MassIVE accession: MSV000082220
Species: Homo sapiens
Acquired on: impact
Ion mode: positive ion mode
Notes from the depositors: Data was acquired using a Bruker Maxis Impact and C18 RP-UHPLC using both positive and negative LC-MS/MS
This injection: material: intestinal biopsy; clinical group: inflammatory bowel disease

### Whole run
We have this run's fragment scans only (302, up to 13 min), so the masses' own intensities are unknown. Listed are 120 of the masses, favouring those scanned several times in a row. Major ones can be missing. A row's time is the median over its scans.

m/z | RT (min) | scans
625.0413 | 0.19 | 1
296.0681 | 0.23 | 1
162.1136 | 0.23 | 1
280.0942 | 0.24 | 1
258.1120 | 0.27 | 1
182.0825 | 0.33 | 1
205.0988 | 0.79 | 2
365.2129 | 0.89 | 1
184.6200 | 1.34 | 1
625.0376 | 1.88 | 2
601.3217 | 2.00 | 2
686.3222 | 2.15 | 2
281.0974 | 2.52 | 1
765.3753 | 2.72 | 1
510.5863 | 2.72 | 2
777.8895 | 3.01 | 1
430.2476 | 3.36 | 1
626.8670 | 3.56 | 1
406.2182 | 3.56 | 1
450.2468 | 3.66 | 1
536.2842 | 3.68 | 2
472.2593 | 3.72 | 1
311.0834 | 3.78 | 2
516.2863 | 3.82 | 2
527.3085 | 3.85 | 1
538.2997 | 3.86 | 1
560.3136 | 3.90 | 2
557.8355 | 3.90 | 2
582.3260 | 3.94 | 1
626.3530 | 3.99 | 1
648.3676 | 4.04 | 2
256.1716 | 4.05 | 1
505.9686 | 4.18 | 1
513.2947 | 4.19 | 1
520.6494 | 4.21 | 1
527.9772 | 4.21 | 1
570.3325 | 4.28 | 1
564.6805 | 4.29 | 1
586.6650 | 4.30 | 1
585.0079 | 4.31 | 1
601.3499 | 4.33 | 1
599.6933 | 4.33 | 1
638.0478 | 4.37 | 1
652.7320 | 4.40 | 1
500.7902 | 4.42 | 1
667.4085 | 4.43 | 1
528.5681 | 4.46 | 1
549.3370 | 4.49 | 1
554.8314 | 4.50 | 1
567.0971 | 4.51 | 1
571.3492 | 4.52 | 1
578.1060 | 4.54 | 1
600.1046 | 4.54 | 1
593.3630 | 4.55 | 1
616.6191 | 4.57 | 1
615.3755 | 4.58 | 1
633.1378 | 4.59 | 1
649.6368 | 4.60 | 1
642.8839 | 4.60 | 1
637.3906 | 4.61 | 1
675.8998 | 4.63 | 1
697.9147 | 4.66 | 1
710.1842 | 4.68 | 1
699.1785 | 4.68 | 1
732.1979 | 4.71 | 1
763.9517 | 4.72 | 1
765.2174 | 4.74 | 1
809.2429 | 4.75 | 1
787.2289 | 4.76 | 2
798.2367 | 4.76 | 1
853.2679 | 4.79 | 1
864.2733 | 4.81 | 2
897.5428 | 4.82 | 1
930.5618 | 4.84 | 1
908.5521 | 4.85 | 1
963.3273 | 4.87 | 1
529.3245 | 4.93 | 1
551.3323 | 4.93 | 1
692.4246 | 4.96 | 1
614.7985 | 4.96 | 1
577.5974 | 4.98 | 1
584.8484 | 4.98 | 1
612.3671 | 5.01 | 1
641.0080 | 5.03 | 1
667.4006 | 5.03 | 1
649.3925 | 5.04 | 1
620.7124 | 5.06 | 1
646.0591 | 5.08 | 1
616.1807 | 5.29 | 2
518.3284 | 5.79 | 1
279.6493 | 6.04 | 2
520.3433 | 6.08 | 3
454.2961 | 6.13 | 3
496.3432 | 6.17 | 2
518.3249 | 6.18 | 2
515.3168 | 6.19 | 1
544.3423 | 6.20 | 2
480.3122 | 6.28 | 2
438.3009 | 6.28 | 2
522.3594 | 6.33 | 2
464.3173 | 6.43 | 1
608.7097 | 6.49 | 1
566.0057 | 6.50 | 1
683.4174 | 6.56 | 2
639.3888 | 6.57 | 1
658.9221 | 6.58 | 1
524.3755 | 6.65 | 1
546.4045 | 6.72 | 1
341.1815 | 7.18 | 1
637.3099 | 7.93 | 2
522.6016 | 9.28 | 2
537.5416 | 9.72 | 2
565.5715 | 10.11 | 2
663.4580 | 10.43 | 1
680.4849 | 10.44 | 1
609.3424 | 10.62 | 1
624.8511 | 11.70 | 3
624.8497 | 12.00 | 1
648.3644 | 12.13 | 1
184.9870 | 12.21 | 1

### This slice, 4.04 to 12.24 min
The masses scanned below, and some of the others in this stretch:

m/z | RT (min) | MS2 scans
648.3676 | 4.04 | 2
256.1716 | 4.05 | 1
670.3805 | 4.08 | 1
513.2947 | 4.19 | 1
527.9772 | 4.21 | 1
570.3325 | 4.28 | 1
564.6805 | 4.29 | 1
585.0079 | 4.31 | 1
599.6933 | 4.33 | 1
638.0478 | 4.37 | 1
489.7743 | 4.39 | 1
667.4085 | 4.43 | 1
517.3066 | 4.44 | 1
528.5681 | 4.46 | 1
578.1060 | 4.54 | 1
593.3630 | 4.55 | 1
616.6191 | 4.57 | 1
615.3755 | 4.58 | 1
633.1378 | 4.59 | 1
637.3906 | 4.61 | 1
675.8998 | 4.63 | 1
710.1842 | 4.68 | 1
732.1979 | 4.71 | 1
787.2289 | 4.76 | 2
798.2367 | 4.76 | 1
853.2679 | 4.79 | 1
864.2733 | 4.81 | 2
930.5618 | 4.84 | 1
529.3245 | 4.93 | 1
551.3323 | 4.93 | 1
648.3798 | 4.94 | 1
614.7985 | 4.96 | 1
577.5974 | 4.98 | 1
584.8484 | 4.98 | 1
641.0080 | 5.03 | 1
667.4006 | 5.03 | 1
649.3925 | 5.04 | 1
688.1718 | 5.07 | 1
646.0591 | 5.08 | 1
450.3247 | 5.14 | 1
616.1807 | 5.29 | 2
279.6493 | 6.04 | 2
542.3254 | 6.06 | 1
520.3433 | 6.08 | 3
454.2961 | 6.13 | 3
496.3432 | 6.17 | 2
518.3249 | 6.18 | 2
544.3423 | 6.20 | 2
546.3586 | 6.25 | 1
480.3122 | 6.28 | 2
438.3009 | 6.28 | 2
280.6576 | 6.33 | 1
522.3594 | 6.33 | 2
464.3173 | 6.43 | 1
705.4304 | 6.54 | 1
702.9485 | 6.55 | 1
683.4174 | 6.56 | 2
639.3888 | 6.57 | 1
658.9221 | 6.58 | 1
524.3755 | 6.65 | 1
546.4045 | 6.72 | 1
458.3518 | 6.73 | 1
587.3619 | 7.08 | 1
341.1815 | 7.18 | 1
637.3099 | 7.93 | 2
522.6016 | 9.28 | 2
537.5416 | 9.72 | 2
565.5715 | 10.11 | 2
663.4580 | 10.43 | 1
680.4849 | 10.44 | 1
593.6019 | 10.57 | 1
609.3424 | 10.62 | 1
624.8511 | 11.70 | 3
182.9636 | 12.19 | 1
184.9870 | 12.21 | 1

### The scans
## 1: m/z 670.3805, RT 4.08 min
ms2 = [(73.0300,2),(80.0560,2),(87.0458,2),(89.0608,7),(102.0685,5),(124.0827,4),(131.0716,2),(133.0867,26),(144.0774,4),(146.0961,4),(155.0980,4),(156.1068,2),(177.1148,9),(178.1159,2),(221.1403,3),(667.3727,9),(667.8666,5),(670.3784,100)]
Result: Low-mass fragments fit 89.0608 C4H9O2+. Often a marker: 89.0608 (polyethylene glycol unit); isomers are possible.

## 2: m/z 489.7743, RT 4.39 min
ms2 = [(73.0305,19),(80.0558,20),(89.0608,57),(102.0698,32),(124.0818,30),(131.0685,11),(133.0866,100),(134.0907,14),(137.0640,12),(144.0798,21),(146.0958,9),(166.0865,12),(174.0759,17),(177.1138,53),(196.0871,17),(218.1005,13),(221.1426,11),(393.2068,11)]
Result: Low-mass fragments fit 89.0608 C4H9O2+. Often a marker: 89.0608 (polyethylene glycol unit); isomers are possible.

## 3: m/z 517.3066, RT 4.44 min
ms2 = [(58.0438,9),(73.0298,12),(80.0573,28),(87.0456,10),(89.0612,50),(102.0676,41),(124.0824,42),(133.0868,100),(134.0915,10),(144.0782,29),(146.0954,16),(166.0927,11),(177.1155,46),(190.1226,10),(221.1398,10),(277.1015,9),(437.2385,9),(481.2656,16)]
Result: No annotation.

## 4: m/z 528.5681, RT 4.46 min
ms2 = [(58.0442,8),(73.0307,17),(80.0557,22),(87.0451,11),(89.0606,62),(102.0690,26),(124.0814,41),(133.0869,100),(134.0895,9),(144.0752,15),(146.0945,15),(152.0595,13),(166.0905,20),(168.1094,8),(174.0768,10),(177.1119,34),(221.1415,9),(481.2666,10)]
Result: Low-mass fragments fit 89.0606 C4H9O2+, 87.0451 C4H7O2+. Often a marker: 89.0606 (polyethylene glycol unit); isomers are possible.

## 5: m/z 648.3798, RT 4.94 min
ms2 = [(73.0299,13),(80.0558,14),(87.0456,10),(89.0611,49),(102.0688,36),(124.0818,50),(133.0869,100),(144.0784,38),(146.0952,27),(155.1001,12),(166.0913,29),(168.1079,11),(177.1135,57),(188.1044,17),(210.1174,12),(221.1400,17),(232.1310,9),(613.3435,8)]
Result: Low-mass fragments fit 89.0611 C4H9O2+. Often a marker: 89.0611 (polyethylene glycol unit); isomers are possible.

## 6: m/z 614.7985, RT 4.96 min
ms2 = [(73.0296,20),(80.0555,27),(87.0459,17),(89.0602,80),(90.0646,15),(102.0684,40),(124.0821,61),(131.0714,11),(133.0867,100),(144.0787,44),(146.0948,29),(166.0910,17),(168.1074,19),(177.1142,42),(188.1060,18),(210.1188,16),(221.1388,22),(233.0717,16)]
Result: Low-mass fragments fit 89.0602 C4H9O2+, 73.0296 C3H5O2+. Often a marker: 89.0602 (polyethylene glycol unit); isomers are possible.

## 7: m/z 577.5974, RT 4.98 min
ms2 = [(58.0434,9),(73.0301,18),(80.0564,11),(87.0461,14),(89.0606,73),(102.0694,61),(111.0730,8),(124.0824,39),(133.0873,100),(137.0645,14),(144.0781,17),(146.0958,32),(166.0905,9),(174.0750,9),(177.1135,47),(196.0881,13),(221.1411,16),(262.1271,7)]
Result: Low-mass fragments fit 89.0606 C4H9O2+. Often a marker: 89.0606 (polyethylene glycol unit); isomers are possible.

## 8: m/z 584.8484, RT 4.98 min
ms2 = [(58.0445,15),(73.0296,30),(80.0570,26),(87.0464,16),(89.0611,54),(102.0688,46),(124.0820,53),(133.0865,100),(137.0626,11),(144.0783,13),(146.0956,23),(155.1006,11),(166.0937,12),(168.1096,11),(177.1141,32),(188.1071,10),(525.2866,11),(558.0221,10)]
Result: Low-mass fragments fit 89.0611 C4H9O2+, 73.0296 C3H5O2+. Often a marker: 89.0611 (polyethylene glycol unit); isomers are possible.

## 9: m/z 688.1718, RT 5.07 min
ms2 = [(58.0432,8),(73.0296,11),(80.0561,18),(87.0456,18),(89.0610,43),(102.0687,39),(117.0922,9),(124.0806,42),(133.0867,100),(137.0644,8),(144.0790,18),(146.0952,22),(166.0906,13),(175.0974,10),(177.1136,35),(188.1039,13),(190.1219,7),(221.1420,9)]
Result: Low-mass fragments fit 117.0922 C6H13O2+, 89.0610 C4H9O2+, 73.0296 C3H5O2+. Often a marker: 89.0610 (polyethylene glycol unit); isomers are possible.

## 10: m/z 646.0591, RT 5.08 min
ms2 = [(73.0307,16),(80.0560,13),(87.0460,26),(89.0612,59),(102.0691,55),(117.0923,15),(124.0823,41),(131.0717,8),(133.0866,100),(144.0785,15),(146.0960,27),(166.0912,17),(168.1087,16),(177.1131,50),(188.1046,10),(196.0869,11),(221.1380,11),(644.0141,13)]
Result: Low-mass fragments fit 117.0923 C6H13O2+, 89.0612 C4H9O2+. Often a marker: 89.0612 (polyethylene glycol unit); isomers are possible.

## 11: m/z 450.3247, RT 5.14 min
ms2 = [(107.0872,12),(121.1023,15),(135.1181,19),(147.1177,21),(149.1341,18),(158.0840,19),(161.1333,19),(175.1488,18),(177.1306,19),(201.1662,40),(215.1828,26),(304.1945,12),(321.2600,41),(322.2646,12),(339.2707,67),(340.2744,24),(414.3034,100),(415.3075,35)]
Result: [M+H]+ of C26H43NO5, probably Glycoursodeoxycholic acid, CC(CCC(=O)NCC(=O)O)C1CCC2C3C(O)CC4CC(O)CCC4(C)C3CCC12C.
Peaks: 107.0872 C8H11+; 121.1023 C9H13+; 135.1181 C10H15+; 147.1177 C11H15+; 149.1341 C11H17+; 161.1333 C12H17+; 175.1488 C13H19+; 201.1662 C15H21+; 304.1945 C18H26NO3+; 321.2600 C24H33+; 339.2707 C24H35O+; 414.3034 C26H40NO3+ loss of 2 H2O
Possible structures for C26H43NO5 [M+H]+ (probability): Glycoursodeoxycholic acid, CC(CCC(=O)NCC(=O)O)C1CCC2C3C(O)CC4CC(O)CCC4(C)C3CCC12C, p=0.83; glycodeoxycholic acid, CC(CCC(=O)NCC(=O)O)C1CCC2C3CCC4CC(O)CCC4(C)C3CC(O)C12C, p=0.03; other, p=0.14

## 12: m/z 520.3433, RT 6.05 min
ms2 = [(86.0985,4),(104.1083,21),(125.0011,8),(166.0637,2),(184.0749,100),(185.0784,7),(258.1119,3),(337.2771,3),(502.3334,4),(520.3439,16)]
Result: [M+H]+ of LPC 18:2, C26H50NO7P (rule-based lipid annotation).
Peaks: 104.1083 C5H14NO+; 125.0011 C2H6O4P+; 184.0749 C5H15NO4P+; 520.3439 precursor

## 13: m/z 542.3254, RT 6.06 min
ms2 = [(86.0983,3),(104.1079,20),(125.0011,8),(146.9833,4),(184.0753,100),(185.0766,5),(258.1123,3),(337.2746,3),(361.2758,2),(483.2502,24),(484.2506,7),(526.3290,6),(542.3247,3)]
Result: Appears at about the same time as scan 12, and together they fit one molecule, C26H50NO7P, as [M+H]+ there and [M+Na]+ here. That would make the ion C26H50NNaO7P+.
Peaks: 104.1079 C5H14NO+; 146.9833 C2H5NaO4P+; 483.2502 C23H41NaO7P+ loss of C3H9N; 542.3247 precursor

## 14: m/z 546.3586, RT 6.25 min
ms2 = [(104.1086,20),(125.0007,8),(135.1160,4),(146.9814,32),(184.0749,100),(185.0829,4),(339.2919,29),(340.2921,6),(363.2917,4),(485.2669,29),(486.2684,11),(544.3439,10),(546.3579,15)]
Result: C28H53NO7P+; most likely C28H52NO7P as [M+H]+. No structure assigned.
Peaks: 104.1086 C5H14NO+; 125.0007 C2H6O4P+; 184.0749 C5H15NO4P+; 185.0829 C9H13O4+; 339.2919 C21H39O3+; 546.3579 precursor

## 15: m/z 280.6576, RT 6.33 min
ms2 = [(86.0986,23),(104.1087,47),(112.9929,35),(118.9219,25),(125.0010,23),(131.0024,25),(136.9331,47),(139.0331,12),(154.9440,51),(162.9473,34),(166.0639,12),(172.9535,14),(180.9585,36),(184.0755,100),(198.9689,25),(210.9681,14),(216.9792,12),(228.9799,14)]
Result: Likely inorganic or metal-containing ion.

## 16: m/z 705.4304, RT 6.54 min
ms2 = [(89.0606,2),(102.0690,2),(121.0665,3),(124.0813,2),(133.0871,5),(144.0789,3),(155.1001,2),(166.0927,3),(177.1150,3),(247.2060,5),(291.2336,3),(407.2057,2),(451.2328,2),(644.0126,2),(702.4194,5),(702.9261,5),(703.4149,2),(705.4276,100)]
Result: Low-mass fragments fit 121.0665 C8H9O+, 89.0606 C4H9O2+. Often a marker: 89.0606 (polyethylene glycol unit); isomers are possible.

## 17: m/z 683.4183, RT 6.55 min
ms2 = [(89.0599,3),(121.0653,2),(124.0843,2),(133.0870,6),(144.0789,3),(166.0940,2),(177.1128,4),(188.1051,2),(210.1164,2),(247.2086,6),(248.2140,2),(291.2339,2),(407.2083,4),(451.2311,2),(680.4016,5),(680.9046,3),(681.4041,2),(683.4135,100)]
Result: Low-mass fragments fit 89.0599 C4H9O2+. Often a marker: 89.0599 (polyethylene glycol unit); isomers are possible.

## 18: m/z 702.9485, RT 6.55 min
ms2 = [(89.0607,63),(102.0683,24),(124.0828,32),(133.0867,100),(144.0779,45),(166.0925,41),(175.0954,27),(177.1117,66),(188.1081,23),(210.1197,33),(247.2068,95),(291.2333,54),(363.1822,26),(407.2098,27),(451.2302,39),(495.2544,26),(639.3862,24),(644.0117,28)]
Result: Low-mass fragments fit 89.0607 C4H9O2+. Often a marker: 89.0607 (polyethylene glycol unit); isomers are possible.

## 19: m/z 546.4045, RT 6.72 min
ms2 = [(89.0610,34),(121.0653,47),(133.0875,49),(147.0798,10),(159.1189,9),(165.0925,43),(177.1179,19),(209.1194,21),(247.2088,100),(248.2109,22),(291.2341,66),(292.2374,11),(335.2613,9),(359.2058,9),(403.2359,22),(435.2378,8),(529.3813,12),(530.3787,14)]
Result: [M+NH4]+ of C29H52O8; a weak lead is CCCCCCCCCc1ccc(OCCOCCOCCOCCOCCOCCOCCO)cc1 or something close to it.
Peaks: 121.0653 C8H9O+; 159.1189 C12H15+; 165.0925 C10H13O2+; 209.1194 C12H17O3+; 247.2088 C17H27O+; 291.2341 C19H31O2+; 403.2359 C20H35O8+
Possible structures for C29H52O8 [M+NH4]+ (probability): CCCCCCCCCc1ccc(OCCOCCOCCOCCOCCOCCOCCO)cc1, p=0.21; CCCCCCC(C)(C)c1ccc(OCCOCCOCCOCCOCCOCCOCCO)cc1, p=0.18; other, p=0.61

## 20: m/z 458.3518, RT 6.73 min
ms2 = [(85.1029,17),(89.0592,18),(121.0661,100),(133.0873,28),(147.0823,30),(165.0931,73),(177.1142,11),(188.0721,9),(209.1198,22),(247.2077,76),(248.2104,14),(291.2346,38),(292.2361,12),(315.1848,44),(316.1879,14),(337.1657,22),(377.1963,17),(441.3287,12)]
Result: [M+NH4]+ of C25H44O6; a weak lead is CCCCCCC(C)(C)c1ccc(OCCOCCOCCOCCOCCO)cc1 or something close to it.
Peaks: 121.0661 C8H9O+; 147.0823 C10H11O+; 165.0931 C10H13O2+; 188.0721 C11H10NO2+; 209.1198 C12H17O3+; 247.2077 C17H27O+
Possible structures for C25H44O6 [M+NH4]+ (probability): CCCCCCC(C)(C)c1ccc(OCCOCCOCCOCCOCCO)cc1, p=0.43; CCCCCCCCCc1ccc(OCCOCCOCCOCCOCCO)cc1, p=0.11; CCCCCC(C)(CC)c1ccc(OCCOCCOCCOCCOCCO)cc1, p=0.04; CCC(C)CCC(CC)c1ccc(OCCOCCOCCOCCOCCO)cc1, p=0.04; other, p=0.38

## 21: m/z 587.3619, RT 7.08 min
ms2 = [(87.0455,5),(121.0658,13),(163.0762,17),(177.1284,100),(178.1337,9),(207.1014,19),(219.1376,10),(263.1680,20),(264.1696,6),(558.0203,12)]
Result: Best ion formula, uncertain: C34H51O8+. This ion alone may not settle the call.
Peaks: 87.0455 C4H7O2+; 121.0658 C8H9O+; 163.0762 C10H11O2+; 177.1284 C12H17O+

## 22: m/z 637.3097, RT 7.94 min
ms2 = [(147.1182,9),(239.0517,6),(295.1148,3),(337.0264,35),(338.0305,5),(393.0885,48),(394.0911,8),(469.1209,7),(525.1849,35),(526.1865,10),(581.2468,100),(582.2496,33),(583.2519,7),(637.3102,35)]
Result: Best ion formula, uncertain: C33H51O8P2+.
Peaks: 147.1182 C11H15+; 337.0264 C11H15O8P2+; 393.0885 C15H23O8P2+; 469.1209 C21H27O8P2+; 525.1849 C25H35O8P2+; 581.2468 C29H43O8P2+ loss of C4H8; 637.3102 precursor
Possible structures for C33H50O8P2 [M+H]+ (probability): CC(C)(C)c1ccc(OP2(=O)OCC3(CO2)COP(=O)(Oc2ccc(C(C)(C)C)cc2C(C)(C)C)OC3)c(C(C)(C)C)c1, p=0.47; other, p=0.53

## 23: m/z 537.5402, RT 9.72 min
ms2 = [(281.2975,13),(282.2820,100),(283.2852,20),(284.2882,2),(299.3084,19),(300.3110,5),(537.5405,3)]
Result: [M+H]+ of C34H68N2O2; a weak lead is N-[2-(hexadecanoylamino)ethyl]hexadecanamide, CCCCCCCCCCCCCCCC(=O)NCCNC(=O)CCCCCCCCCCCCCCC or something close to it.
Peaks: 281.2975 C18H37N2+; 282.2820 C18H36NO+; 299.3084 C18H39N2O+; 537.5405 precursor

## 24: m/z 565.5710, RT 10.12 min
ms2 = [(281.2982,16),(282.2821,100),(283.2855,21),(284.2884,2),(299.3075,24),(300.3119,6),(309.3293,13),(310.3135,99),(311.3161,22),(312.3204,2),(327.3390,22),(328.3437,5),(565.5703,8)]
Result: [M+H]+ of C36H72N2O2; probably N-[2-(hexadecanoylamino)ethyl]octadecanamide, CCCCCCCCCCCCCCCCCC(=O)NCCNC(=O)CCCCCCCCCCCCCCC or a near isomer.
Peaks: 281.2982 C18H37N2+; 282.2821 C18H36NO+; 299.3075 C18H39N2O+; 309.3293 C20H41N2+; 310.3135 C20H40NO+; 327.3390 C20H43N2O+; 565.5703 precursor

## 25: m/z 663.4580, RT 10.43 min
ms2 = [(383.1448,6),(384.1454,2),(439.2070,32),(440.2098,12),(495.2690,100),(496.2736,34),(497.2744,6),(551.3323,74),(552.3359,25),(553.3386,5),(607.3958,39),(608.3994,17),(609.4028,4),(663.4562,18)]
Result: [M+H]+, C42H63O4P, CC(C)(C)c1ccc(OP(=O)(Oc2ccc(C(C)(C)C)cc2C(C)(C)C)Oc2ccc(C(C)(C)C)cc2C(C)(C)C)c(C(C)(C)C)c1, Tris(2,4-di-tert-butylphenyl)phosphate [level 2].
Peaks: 383.1448 C22H24O4P+; 439.2070 C26H32O4P+; 495.2690 C30H40O4P+; 551.3323 C34H48O4P+; 607.3958 C38H56O4P+ loss of C4H8; 663.4562 precursor

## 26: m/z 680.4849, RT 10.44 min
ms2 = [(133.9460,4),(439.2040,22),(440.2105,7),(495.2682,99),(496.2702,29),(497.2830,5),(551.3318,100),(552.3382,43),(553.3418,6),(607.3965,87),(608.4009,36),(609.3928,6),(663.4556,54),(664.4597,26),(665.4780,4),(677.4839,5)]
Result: Elutes with scan 25, and the two masses fit one molecule, C42H63O4P, as [M+H]+ there and [M+NH4]+ here. [M+NH4]+ of C42H63O4P, probably Tris(2,4-di-tert-butylphenyl)phosphate, CC(C)(C)c1ccc(OP(=O)(Oc2ccc(C(C)(C)C)cc2C(C)(C)C)Oc2ccc(C(C)(C)C)cc2C(C)(C)C)c(C(C)(C)C)c1.
Peaks: 495.2682 C30H40O4P+; 551.3318 C34H48O4P+; 607.3965 C38H56O4P+ loss of C4H11N
Possible structures for C42H63O4P [M+NH4]+ (probability): Tris(2,4-di-tert-butylphenyl)phosphate, CC(C)(C)c1ccc(OP(=O)(Oc2ccc(C(C)(C)C)cc2C(C)(C)C)Oc2ccc(C(C)(C)C)cc2C(C)(C)C)c(C(C)(C)C)c1, p=0.80; other, p=0.20

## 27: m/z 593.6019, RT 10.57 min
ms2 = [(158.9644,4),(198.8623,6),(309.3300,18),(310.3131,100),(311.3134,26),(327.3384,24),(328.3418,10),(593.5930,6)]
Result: [M+H]+ of C38H76N2O2; probably CCCCCCCCCCCCCCCCCC(=O)NCCNC(=O)CCCCCCCCCCCCCCCCC or a near isomer. Class: Fatty Acyls.
Peaks: 309.3300 C20H41N2+; 310.3131 C20H40NO+; 327.3384 C20H43N2O+

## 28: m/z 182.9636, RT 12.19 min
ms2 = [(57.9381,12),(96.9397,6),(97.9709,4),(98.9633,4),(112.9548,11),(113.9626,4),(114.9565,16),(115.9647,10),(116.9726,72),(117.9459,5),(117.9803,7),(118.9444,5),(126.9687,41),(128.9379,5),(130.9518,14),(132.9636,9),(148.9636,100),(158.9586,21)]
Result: Likely inorganic or metal-containing ion.

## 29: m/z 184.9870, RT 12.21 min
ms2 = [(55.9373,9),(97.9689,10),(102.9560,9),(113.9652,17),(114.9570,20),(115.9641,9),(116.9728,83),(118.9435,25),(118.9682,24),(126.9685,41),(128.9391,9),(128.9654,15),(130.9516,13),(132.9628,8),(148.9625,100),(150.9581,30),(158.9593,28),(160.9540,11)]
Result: Likely inorganic or metal-containing ion.

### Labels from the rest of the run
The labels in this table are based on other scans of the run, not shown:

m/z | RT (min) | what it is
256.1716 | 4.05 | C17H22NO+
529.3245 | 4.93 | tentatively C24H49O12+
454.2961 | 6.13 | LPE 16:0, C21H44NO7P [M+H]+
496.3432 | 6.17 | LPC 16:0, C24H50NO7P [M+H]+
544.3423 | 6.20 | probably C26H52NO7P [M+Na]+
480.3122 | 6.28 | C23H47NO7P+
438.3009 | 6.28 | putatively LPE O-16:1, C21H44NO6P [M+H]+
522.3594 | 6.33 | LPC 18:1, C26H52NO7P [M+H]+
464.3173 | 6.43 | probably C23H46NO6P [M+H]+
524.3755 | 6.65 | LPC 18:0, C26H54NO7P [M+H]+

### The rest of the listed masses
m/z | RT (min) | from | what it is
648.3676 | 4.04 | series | likely a PEG-type polymer or detergent, one of a series with steps of C2H4O
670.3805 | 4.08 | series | likely a PEG-type polymer or detergent, one of a series with steps of C2H4O
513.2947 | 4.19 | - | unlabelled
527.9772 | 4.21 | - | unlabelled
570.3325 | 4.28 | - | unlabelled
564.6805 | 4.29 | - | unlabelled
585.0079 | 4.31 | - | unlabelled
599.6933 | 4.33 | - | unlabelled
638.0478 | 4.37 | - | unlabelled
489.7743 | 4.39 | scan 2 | unlabelled
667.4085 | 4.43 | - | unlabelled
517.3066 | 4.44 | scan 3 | unlabelled
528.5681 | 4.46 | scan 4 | unlabelled
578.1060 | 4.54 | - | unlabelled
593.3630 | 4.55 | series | likely a PEG-type polymer or detergent, one of a series with steps of C2H4O
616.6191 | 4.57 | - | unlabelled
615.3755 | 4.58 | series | likely a PEG-type polymer or detergent, one of a series with steps of C2H4O
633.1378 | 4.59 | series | likely a PEG-type polymer or detergent, one of a series with steps of C2H4O
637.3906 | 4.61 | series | likely a PEG-type polymer or detergent, one of a series with steps of C2H4O
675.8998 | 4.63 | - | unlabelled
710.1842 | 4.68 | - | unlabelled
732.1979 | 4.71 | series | likely a PEG-type polymer or detergent, one of a series with steps of C2H4O
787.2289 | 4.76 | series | likely a PEG-type polymer or detergent, one of a series with steps of C2H4O
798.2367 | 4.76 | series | likely a PEG-type polymer or detergent, one of a series with steps of C2H4O
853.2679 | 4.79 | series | likely a PEG-type polymer or detergent, one of a series with steps of C2H4O
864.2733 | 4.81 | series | likely a PEG-type polymer or detergent, one of a series with steps of C2H4O
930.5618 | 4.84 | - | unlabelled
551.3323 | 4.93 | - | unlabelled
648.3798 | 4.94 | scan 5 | unlabelled
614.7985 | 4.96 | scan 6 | unlabelled
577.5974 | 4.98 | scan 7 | unlabelled
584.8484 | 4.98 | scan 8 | unlabelled
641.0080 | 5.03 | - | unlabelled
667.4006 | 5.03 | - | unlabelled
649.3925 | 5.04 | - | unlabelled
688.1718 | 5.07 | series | likely a PEG-type polymer or detergent, one of a series with steps of C2H4O
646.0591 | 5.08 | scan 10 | unlabelled
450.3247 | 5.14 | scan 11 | likely Glycoursodeoxycholic acid, C26H43NO5 [M+H]+
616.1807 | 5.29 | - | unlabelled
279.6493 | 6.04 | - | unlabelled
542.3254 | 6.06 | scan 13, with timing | probably [M+Na]+ of the molecule that gives 520.3433 (LPC 18:2)
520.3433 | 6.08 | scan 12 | LPC 18:2, C26H50NO7P [M+H]+
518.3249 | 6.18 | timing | probably [M+Na]+ of the molecule that gives 496.3432 (LPC 16:0)
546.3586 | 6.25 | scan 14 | probably C28H52NO7P [M+H]+
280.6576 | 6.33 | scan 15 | probably an inorganic or metal-containing ion
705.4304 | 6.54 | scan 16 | unlabelled
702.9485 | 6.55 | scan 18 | unlabelled
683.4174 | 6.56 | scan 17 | unlabelled
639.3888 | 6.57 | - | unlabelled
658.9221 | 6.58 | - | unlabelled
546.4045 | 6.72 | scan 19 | tentatively CCCCCCCCCc1ccc(OCCOCCOCCOCCOCCOCCOCCO)cc1 or an isomer, C29H52O8 [M+NH4]+, usually a lab contaminant
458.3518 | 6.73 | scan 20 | tentatively CCCCCCC(C)(C)c1ccc(OCCOCCOCCOCCOCCO)cc1 or an isomer, C25H44O6 [M+NH4]+, usually a lab contaminant
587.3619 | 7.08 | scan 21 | tentatively C34H51O8+
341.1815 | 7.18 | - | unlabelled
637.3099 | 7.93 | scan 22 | tentatively C33H51O8P2+
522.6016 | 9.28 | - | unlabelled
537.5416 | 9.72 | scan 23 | tentatively N-[2-(hexadecanoylamino)ethyl]hexadecanamide or an isomer, C34H68N2O2 [M+H]+, usually a lab contaminant
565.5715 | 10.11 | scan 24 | likely N-[2-(hexadecanoylamino)ethyl]octadecanamide or an isomer, C36H72N2O2 [M+H]+, usually a lab contaminant
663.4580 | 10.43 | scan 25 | putatively Tris(2,4-di-tert-butylphenyl)phosphate, C42H63O4P [M+H]+, usually a lab contaminant
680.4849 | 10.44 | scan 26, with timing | probably [M+NH4]+ of the molecule that gives 663.4580 (putatively Tris(2,4-di-tert-butylphenyl)phosphate), usually a lab contaminant
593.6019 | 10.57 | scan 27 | likely CCCCCCCCCCCCCCCCCC(=O)NCCNC(=O)CCCCCCCCCCCCCCCCC or an isomer, C38H76N2O2 [M+H]+, usually a lab contaminant
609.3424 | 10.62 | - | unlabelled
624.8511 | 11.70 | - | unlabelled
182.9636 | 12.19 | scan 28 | probably an inorganic or metal-containing ion
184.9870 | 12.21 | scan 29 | probably an inorganic or metal-containing ion

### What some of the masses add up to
- At 6.08 min, 2 masses probably come from one molecule, LPC 18:2 (C26H50NO7P): 520.3433 [M+H]+ and 542.3254 [M+Na]+.
- At 6.17 min, 2 masses probably come from one molecule, LPC 16:0 (C24H50NO7P): 496.3432 [M+H]+ and 518.3249 [M+Na]+.
- At 10.43 min, 2 masses probably come from one molecule, putatively Tris(2,4-di-tert-butylphenyl)phosphate (C42H63O4P), usually a lab contaminant: 663.4580 [M+H]+ and 680.4849 [M+NH4]+.